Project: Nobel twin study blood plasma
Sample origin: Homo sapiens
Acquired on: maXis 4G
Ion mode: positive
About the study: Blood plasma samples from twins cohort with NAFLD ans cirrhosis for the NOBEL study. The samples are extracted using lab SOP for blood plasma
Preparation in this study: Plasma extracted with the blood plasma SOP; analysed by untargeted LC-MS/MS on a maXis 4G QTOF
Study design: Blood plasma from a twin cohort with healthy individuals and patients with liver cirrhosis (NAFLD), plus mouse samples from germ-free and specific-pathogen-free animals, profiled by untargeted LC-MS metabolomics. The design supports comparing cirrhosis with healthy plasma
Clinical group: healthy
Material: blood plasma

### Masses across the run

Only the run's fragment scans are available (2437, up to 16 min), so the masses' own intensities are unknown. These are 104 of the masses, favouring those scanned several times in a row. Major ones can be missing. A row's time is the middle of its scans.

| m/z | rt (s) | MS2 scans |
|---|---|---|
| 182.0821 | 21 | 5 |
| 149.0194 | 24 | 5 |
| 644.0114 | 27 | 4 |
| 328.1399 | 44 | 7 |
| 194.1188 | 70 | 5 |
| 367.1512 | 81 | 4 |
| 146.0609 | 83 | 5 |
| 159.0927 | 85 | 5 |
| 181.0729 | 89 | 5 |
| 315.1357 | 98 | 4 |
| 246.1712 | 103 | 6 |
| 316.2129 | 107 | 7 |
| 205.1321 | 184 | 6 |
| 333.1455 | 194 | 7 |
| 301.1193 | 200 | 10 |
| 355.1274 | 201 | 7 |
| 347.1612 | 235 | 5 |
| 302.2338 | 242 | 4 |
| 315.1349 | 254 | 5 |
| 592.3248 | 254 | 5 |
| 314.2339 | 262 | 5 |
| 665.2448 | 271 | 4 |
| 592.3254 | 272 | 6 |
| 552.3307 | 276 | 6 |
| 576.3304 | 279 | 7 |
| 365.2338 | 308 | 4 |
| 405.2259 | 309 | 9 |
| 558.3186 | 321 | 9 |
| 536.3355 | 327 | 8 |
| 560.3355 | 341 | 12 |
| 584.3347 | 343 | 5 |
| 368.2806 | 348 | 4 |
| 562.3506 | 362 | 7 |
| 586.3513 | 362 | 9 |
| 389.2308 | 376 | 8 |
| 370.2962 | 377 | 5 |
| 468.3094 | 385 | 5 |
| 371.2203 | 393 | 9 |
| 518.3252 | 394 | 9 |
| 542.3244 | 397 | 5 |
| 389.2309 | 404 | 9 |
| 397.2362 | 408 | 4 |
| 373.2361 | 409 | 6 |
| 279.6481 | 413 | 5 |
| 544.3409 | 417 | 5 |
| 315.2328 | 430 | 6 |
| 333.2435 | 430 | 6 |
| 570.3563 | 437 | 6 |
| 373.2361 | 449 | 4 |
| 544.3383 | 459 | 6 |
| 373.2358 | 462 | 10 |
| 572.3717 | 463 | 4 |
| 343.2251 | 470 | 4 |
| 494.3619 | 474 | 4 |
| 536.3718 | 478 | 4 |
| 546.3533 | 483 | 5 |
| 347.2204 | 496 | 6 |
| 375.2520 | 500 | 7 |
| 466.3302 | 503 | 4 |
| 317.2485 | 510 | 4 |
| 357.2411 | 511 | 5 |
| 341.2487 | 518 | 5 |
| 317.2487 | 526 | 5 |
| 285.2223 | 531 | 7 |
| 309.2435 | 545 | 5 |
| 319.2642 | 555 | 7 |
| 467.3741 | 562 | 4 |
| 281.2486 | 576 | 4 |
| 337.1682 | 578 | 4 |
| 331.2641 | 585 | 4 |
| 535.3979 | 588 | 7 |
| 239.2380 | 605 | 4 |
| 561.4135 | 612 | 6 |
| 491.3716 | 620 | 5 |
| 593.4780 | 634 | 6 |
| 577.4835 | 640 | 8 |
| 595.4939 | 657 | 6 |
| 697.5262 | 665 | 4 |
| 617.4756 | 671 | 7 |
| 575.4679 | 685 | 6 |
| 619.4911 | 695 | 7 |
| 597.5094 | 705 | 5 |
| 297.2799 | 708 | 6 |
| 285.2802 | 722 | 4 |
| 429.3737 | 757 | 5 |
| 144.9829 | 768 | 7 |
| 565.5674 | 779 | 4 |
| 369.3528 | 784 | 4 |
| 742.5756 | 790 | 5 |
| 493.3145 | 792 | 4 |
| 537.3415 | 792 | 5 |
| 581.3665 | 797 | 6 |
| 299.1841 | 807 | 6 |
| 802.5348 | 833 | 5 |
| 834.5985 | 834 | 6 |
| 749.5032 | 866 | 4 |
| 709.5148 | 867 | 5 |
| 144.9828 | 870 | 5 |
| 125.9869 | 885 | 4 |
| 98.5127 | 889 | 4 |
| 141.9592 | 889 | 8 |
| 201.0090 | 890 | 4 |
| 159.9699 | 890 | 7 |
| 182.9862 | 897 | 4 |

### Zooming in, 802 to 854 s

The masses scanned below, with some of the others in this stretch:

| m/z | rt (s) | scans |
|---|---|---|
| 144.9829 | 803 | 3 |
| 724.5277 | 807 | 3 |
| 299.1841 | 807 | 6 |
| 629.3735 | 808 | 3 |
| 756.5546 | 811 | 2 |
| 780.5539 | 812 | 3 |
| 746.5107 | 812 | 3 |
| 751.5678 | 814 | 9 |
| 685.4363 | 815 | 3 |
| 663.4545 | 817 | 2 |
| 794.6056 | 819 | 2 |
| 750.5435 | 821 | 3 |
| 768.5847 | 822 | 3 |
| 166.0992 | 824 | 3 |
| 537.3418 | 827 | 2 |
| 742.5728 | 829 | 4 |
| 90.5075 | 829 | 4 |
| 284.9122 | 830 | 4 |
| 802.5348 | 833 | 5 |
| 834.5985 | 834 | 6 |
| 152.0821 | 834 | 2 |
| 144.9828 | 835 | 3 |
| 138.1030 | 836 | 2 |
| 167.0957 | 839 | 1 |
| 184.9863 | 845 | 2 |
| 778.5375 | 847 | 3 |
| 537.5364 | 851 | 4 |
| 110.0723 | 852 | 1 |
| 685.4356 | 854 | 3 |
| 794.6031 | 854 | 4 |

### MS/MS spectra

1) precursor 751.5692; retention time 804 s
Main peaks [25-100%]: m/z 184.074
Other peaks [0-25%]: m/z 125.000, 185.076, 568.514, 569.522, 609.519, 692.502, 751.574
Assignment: Best ion formula, uncertain: C41H81N2NaO6P+. Another ion of the same compound would help confirm this.

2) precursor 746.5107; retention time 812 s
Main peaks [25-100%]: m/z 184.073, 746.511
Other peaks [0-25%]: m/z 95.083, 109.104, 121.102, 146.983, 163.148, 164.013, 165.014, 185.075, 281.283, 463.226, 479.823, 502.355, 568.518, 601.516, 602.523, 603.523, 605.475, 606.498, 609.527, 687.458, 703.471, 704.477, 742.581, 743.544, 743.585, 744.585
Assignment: Best ion formula, uncertain: C43H73NO7P+. This scan alone may not settle the call.

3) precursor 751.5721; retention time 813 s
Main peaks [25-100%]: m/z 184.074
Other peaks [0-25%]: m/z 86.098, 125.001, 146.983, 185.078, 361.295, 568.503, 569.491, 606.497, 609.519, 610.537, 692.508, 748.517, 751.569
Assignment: Best ion formula, uncertain: C41H81N2NaO6P+. Likely class: Sphingolipids. Another ion of the same compound would help confirm this.

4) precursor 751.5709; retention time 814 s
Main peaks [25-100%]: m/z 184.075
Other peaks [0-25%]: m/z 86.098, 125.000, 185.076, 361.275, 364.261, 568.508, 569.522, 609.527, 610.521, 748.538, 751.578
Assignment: Best ion formula, uncertain: C41H81N2NaO6P+. Another ion of the same compound would help confirm this.

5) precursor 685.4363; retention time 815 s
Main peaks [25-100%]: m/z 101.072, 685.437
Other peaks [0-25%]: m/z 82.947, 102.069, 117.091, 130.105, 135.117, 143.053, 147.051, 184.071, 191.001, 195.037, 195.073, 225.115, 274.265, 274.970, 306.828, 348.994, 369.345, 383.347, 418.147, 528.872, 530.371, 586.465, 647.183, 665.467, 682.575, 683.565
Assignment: Best ion formula, uncertain: C42H63NaO4P+. Another ion of the same compound would help confirm this.

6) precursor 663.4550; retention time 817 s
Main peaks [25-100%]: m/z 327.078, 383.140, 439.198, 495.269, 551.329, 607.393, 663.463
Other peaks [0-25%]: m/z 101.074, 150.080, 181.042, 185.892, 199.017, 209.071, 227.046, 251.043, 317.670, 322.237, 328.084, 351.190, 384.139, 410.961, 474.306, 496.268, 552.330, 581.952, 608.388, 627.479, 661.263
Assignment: Losses from the precursor: HCl to 627.479, C4H8 to 607.393.

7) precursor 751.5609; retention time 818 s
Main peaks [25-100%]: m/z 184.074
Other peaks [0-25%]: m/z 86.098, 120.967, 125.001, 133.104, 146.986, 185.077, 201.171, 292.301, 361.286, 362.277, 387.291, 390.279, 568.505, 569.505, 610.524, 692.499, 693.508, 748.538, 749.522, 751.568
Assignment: Tentatively the lipid PS O-33:1 (C39H76NO9P, [M+NH4]+).

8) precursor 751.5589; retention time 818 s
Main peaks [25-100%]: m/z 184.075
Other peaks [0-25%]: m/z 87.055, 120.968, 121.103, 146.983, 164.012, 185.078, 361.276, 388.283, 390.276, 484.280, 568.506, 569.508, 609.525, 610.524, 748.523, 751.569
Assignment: Low-mass fragments fit 121.103 C9H13+, 87.055 C3H7N2O+.

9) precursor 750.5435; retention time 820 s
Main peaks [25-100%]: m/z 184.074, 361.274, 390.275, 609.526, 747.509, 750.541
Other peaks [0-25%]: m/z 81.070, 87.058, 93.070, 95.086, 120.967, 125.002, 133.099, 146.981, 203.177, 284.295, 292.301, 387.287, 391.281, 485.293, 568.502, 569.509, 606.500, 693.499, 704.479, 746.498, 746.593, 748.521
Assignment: Losses from the precursor: C2H8NO4P to 609.526. Peaks explained: 361.274 C23H37O3+, 292.301 C20H38N+, 284.295 C18H38NO+, 184.074 C5H15NO4P+, 93.070 C7H9+, 81.070 C6H9+. Best ion formula, uncertain: C43H77NO7P+. Likely class: Glycerophospholipids.

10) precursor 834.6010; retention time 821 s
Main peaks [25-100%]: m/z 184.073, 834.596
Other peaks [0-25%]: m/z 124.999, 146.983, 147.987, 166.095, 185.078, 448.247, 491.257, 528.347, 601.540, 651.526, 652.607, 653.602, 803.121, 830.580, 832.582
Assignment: Likely formula C48H84NO8P ([M+H]+, ion C48H85NO8P+). Likely class: Glycerophospholipids.

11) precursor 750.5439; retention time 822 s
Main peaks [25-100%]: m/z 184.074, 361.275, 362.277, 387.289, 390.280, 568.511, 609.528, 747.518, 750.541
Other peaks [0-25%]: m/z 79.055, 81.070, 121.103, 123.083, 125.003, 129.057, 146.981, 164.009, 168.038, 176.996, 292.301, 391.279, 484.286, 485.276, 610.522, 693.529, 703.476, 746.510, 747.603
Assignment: Losses from the precursor: C2H8NO4P to 609.528. Low-mass fragments fit 81.070 C6H9+, 79.055 C6H7+. Candidate ion formulas, none certain: C41H78NNaO7P+, score 0.23.

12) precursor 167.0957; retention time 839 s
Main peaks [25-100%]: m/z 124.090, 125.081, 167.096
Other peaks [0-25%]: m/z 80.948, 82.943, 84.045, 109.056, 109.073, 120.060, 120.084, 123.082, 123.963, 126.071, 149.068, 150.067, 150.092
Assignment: Losses from the precursor: HNCO to 124.090. Low-mass fragments fit 123.082 C8H11O+, 84.045 C4H6NO+.

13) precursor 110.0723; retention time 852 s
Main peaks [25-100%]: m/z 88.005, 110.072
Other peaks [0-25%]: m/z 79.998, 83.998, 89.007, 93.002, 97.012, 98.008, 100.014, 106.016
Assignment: Composition C5H8N3+; not identified further. This scan alone may not settle the call.

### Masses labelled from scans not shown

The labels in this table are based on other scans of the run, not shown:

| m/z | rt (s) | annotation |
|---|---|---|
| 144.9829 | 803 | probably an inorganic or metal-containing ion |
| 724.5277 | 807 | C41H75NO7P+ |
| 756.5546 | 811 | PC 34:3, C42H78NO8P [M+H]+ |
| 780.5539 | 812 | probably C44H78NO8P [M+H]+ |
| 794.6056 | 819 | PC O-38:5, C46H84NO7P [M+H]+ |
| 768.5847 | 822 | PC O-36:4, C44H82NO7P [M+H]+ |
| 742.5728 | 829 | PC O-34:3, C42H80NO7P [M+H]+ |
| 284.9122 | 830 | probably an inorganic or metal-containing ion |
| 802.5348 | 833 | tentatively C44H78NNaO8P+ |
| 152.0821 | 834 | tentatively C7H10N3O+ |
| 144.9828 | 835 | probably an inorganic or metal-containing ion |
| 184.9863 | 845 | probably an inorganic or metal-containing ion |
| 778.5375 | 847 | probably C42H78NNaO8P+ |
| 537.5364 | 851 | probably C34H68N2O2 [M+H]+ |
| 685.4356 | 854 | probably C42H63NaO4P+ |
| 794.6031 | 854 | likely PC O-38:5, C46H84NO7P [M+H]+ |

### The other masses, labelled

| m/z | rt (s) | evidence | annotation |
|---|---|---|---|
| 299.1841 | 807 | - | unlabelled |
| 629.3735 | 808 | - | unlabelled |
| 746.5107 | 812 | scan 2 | tentatively C43H73NO7P+ |
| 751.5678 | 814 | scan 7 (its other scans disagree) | tentatively PS O-33:1, C39H76NO9P [M+NH4]+ |
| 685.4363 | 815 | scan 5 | tentatively C42H63NaO4P+ |
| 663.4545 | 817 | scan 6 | unlabelled |
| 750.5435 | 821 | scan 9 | tentatively C43H77NO7P+ |
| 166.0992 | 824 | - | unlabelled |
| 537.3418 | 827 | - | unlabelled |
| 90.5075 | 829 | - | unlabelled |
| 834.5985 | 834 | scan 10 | probably C48H84NO8P [M+H]+ |
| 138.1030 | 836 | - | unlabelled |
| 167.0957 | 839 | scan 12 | unlabelled |
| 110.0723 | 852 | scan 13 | probably C5H8N3+ |